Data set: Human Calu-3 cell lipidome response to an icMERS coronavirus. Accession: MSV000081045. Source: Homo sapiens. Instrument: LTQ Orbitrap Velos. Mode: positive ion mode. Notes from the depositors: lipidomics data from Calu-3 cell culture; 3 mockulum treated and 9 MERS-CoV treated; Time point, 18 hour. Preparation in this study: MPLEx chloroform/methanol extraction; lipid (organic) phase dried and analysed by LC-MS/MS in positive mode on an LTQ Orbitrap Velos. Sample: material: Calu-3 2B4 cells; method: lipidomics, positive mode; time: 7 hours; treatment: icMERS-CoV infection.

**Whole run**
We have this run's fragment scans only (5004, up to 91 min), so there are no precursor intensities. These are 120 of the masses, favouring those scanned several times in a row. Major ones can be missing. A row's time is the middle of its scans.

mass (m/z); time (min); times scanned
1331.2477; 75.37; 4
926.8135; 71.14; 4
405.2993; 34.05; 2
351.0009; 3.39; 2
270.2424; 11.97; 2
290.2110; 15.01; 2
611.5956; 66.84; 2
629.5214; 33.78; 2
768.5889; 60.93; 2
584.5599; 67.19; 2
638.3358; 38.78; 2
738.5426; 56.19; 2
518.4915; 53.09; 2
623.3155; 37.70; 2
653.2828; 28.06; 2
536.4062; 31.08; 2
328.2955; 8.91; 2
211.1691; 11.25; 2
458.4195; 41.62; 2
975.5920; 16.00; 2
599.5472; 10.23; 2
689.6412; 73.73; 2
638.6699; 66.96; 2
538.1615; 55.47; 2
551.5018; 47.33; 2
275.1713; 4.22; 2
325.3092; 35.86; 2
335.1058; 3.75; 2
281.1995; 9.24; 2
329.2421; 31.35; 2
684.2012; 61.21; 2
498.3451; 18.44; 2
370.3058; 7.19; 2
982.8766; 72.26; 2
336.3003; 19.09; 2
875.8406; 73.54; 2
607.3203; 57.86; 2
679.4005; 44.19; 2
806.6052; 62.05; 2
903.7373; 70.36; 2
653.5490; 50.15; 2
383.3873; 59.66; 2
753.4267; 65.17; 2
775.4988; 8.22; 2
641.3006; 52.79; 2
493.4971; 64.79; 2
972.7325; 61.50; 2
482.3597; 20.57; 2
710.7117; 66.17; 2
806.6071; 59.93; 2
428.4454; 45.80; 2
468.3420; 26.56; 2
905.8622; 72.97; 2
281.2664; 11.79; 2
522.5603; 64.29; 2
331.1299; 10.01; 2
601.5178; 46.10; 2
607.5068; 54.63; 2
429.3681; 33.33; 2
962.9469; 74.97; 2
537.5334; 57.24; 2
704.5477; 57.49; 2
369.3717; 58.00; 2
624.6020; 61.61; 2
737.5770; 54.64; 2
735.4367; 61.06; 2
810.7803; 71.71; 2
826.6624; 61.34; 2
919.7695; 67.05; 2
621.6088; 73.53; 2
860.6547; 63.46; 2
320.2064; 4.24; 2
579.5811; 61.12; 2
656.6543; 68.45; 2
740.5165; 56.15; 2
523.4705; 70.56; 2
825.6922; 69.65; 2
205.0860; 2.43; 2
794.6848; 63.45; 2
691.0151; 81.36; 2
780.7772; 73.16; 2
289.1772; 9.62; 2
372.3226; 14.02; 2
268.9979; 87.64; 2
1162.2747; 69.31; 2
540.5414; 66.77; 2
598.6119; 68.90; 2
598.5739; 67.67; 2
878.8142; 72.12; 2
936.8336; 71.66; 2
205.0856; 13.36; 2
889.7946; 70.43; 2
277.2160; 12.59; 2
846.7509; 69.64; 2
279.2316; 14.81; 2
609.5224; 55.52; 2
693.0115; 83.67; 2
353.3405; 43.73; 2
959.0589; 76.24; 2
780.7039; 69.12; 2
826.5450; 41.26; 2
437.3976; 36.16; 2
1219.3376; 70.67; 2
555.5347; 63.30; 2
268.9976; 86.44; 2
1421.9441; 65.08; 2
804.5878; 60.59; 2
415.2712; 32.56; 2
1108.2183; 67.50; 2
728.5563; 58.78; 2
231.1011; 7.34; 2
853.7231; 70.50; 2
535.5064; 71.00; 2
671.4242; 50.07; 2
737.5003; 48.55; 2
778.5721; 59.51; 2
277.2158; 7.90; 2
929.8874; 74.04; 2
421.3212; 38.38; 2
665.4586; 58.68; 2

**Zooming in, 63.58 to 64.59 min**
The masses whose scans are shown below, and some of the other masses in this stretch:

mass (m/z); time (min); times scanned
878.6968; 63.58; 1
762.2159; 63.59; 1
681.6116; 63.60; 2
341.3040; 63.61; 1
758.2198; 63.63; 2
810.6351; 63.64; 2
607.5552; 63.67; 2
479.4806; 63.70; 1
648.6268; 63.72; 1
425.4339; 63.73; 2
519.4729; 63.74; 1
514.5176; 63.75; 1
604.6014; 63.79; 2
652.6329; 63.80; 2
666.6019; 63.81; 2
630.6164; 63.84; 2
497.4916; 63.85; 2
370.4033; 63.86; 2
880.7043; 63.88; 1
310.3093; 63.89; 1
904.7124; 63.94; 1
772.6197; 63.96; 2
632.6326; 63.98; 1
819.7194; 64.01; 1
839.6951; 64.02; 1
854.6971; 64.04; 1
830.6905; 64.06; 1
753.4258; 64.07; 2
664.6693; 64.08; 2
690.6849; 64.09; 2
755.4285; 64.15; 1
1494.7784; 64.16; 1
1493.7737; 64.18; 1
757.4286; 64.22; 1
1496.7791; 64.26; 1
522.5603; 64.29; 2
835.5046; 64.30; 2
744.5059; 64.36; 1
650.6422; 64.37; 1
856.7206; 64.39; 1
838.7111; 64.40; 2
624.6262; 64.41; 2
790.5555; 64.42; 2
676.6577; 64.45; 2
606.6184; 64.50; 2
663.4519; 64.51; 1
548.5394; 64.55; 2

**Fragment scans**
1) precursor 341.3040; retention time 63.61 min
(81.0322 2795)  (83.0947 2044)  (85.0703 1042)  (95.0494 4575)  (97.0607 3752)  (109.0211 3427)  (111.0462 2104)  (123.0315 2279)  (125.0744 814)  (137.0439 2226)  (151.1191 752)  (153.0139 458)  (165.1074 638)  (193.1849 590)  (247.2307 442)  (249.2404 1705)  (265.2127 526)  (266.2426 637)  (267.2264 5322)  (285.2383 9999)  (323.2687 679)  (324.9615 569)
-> Best ion formula, uncertain: C21H41O3+. This scan alone may not settle the call. Much of the strong signal is not assigned to this ion.

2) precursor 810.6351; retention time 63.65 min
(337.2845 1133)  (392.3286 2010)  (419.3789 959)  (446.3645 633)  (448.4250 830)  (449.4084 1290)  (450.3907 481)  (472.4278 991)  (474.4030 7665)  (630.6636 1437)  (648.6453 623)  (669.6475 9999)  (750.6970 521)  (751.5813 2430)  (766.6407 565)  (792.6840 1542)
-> Best ion formula, uncertain: C47H89NO7P+.

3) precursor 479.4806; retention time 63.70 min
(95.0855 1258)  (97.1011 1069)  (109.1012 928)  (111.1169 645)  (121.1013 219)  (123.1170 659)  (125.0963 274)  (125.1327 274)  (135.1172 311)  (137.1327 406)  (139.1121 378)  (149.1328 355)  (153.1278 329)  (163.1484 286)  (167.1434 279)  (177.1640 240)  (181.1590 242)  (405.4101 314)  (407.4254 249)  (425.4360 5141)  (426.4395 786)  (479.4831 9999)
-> Best ion formula, uncertain: C32H63O2+.
Peak formulas, by exact mass: 479.4831 precursor | 425.4360 C28H57O2+ (C4H6 lost) | 407.4254 C28H55O+ (C4H8O lost) | 405.4101 C28H53O+ (C4H10O lost) | 181.1590 C12H21O+ | 177.1640 C13H21+ | 167.1434 C11H19O+ | 163.1484 C12H19+ | 153.1278 C10H17O+ | 149.1328 C11H17+ | 139.1121 C9H15O+ | 137.1327 C10H17+ | 135.1172 C10H15+ | 125.1327 C9H17+ | 125.0963 C8H13O+ | 123.1170 C9H15+ | 121.1013 C9H13+ | 111.1169 C8H15+ | 109.1012 C8H13+ | 97.1011 C7H13+ | 95.0855 C7H11+

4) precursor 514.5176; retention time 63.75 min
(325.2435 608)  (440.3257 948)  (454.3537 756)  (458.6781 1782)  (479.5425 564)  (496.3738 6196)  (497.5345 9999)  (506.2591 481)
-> Best ion formula, uncertain: C32H68NO3+. This scan alone may not settle the call. Much of the strong signal is not assigned to this ion.

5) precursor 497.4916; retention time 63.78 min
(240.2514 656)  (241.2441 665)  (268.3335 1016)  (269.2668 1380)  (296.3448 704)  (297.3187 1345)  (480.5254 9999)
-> Best ion formula, uncertain: C32H65O3+. This scan alone may not settle the call.

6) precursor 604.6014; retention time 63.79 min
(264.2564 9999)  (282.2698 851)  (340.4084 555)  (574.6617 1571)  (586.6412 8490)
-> Composition C40H78NO2+; not identified further. This scan alone may not settle the call. Much of the strong signal is not assigned to this ion.

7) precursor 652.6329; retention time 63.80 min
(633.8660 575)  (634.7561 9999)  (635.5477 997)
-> Likely inorganic or metal-containing ion.

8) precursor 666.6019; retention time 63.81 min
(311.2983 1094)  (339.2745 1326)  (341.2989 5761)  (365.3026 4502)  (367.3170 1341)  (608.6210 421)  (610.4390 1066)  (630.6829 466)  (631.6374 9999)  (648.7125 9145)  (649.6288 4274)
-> Best ion formula, uncertain: C41H80NO5+. Much of the strong signal is not assigned to this ion.

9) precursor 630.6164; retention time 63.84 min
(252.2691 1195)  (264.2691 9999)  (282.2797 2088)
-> A weak lead: Cer 42:2;O2, C42H81NO3, [M+H-H2O]+.
Peak formulas, by exact mass: 282.2797 C18H36NO+ | 264.2691 C18H34N+ | 252.2691 C17H34N+

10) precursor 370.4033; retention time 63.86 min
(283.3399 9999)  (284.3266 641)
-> Composition C24H52NO+; not identified further. This scan alone may not settle the call. Much of the strong signal is not assigned to this ion.

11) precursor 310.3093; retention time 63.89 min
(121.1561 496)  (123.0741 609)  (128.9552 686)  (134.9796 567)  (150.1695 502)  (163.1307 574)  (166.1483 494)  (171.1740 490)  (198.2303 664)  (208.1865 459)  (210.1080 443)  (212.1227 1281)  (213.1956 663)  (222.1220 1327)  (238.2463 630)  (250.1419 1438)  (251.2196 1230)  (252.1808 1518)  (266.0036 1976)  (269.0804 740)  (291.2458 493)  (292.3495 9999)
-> Best ion formula, uncertain: C20H40NO+. This scan alone may not settle the call. Much of the strong signal is not assigned to this ion.

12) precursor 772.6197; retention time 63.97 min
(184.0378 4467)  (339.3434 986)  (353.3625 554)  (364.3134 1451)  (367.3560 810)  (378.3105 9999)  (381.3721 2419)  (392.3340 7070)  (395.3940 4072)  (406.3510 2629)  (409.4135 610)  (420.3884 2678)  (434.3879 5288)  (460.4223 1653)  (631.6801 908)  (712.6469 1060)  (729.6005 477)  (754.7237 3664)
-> Best ion formula, uncertain: C44H87NO7P+. This scan alone may not settle the call.

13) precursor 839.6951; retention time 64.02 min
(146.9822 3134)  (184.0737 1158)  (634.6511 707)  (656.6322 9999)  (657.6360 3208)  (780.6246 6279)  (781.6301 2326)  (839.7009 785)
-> Likely formula C47H97N2O6P ([M+Na]+, ion C47H97N2NaO6P+).
Peak formulas, by exact mass: 839.7009 precursor | 780.6246 C44H88NNaO6P+ (C3H9N lost) | 634.6511 C42H84NO2+ | 146.9822 C2H5NaO4P+

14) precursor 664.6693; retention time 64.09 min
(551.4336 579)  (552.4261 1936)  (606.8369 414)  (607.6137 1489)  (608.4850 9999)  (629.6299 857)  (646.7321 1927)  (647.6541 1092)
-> Likely inorganic or metal-containing ion. This scan alone may not settle the call.

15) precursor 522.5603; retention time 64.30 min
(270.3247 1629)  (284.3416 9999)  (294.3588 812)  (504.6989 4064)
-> Best ion formula, uncertain: C35H72NO+. This scan alone may not settle the call.

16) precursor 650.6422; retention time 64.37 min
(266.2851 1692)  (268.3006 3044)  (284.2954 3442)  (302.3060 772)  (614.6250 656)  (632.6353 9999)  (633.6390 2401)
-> A weak lead: Cer 42:1;O2, C42H83NO3, [M+H]+.
Peak formulas, by exact mass: 632.6353 C42H82NO2+ (H2O lost) | 614.6250 C42H80NO+ (2 H2O lost) | 302.3060 C18H40NO2+ | 284.2954 C18H38NO+ | 268.3006 C18H38N+ | 266.2851 C18H36N+

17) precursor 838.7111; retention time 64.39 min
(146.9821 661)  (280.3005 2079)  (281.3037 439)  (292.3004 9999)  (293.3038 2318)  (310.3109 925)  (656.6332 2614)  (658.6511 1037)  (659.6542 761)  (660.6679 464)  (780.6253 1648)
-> A weak lead: HexCer 44:2;O2, C50H95NO8, [M+H]+.
Peak formulas, by exact mass: 660.6679 C44H86NO2+ (C6H10O6 lost) | 658.6511 C44H84NO2+ (C6H12O6 lost) | 656.6332 C44H82NO2+ (C6H14O6 lost) | 310.3109 C20H40NO+ | 292.3004 C20H38N+ | 280.3005 C19H38N+

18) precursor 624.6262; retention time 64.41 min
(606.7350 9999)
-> Composition C40H82NO3+; not identified further. This scan alone may not settle the call. Much of the strong signal is not assigned to this ion.

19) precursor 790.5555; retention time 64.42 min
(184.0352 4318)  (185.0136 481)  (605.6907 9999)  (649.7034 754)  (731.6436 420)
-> Composition C42H81NO10P+; not identified further. This scan alone may not settle the call. Much of the strong signal is not assigned to this ion.

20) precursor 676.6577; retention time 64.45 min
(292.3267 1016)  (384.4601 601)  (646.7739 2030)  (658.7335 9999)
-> Composition C44H86NO3+; not identified further. This scan alone may not settle the call. Much of the strong signal is not assigned to this ion.

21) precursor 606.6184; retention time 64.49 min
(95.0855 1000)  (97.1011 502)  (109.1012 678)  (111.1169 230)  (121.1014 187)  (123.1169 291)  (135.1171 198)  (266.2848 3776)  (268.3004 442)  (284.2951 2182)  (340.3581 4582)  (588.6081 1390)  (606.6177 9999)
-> A weak lead: Cer 40:0;O2, C40H81NO3, [M+H-H2O]+.
Peak formulas, by exact mass: 606.6177 precursor | 588.6081 C40H78NO+ (H2O lost) | 340.3581 C22H46NO+ | 284.2951 C18H38NO+ | 268.3004 C18H38N+ | 266.2848 C18H36N+ | 135.1171 C10H15+ | 123.1169 C9H15+ | 121.1014 C9H13+ | 111.1169 C8H15+ | 109.1012 C8H13+ | 97.1011 C7H13+ | 95.0855 C7H11+

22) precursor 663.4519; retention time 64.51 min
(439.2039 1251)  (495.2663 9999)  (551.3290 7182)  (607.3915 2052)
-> Likely Tris(2,4-di-tert-butylphenyl)phosphate, CC(C)(C)c1ccc(OP(=O)(Oc2ccc(C(C)(C)C)cc2C(C)(C)C)Oc2ccc(C(C)(C)C)cc2C(C)(C)C)c(C(C)(C)C)c1 or a close isomer (C42H63O4P, [M+H]+). Class: Organic phosphoric acids and derivatives.
Peak formulas, by exact mass: 607.3915 C38H56O4P+ (C4H8 lost) | 551.3290 C34H48O4P+ (C8H16 lost) | 495.2663 C30H40O4P+ (C12H24 lost) | 439.2039 C26H32O4P+
Candidates for C42H63O4P [M+H]+, with the chance of each: 0.40 Tris(2,4-di-tert-butylphenyl)phosphate, CC(C)(C)c1ccc(OP(=O)(Oc2ccc(C(C)(C)C)cc2C(C)(C)C)Oc2ccc(C(C)(C)C)cc2C(C)(C)C)c(C(C)(C)C)c1 | 0.04 tris(3,5-ditert-butylphenyl) phosphate, CC(C)(C)c1cc(OP(=O)(Oc2cc(C(C)(C)C)cc(C(C)(C)C)c2)Oc2cc(C(C)(C)C)cc(C(C)(C)C)c2)cc(C(C)(C)C)c1 | 0.56 not listed

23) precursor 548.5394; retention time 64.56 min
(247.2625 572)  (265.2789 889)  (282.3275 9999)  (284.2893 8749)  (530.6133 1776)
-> A weak lead: Cer 36:1;O2, C36H71NO3, [M+H-H2O]+. Much of the strong signal is not assigned to this ion.

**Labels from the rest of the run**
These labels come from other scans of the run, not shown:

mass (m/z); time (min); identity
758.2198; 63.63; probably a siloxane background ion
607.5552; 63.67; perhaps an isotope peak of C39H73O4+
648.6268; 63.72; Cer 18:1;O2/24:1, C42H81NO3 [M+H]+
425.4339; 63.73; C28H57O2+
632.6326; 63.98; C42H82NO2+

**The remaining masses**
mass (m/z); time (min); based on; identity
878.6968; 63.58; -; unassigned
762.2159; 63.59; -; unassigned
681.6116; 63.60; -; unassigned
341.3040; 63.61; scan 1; tentatively C21H41O3+ (the spectrum may be mixed)
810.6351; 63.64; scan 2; tentatively C47H89NO7P+
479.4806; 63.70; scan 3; tentatively C32H63O2+
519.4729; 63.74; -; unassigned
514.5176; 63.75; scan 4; tentatively C32H68NO3+ (the spectrum may be mixed)
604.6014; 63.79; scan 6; probably C40H78NO2+ (the spectrum may be mixed)
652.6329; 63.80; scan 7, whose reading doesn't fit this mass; unassigned
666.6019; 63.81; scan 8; tentatively C41H80NO5+ (the spectrum may be mixed)
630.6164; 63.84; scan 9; tentatively Cer 42:2;O2, C42H81NO3 [M+H-H2O]+
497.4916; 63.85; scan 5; tentatively C32H65O3+
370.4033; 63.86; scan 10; probably C24H52NO+ (the spectrum may be mixed)
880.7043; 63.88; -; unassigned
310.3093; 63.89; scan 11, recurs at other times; tentatively C20H40NO+ (the spectrum may be mixed) (perhaps background, or a peak's tail)
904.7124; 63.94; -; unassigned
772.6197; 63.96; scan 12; tentatively C44H87NO7P+
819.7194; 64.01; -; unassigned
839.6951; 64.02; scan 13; probably C47H97N2O6P [M+Na]+
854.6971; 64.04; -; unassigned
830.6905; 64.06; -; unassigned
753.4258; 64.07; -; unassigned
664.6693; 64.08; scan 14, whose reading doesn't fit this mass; unassigned
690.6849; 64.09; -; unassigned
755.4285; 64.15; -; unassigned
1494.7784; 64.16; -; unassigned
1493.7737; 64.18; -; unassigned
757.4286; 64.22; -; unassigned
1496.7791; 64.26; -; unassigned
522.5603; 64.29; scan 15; tentatively C35H72NO+
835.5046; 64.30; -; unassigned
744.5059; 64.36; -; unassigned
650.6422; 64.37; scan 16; tentatively Cer 42:1;O2, C42H83NO3 [M+H]+
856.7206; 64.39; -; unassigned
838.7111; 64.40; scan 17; tentatively HexCer 44:2;O2, C50H95NO8 [M+H]+
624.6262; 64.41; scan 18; probably C40H82NO3+ (the spectrum may be mixed)
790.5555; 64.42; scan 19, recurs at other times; probably C42H81NO10P+ (the spectrum may be mixed) (perhaps background, or a peak's tail)
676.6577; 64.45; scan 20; probably C44H86NO3+ (the spectrum may be mixed)
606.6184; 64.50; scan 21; tentatively Cer 40:0;O2, C40H81NO3 [M+H-H2O]+
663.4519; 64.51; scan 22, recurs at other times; likely Tris(2,4-di-tert-butylphenyl)phosphate or an isomer, C42H63O4P [M+H]+, usually a lab contaminant (perhaps background, or a peak's tail)
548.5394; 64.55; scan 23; tentatively Cer 36:1;O2, C36H71NO3 [M+H-H2O]+ (the spectrum may be mixed)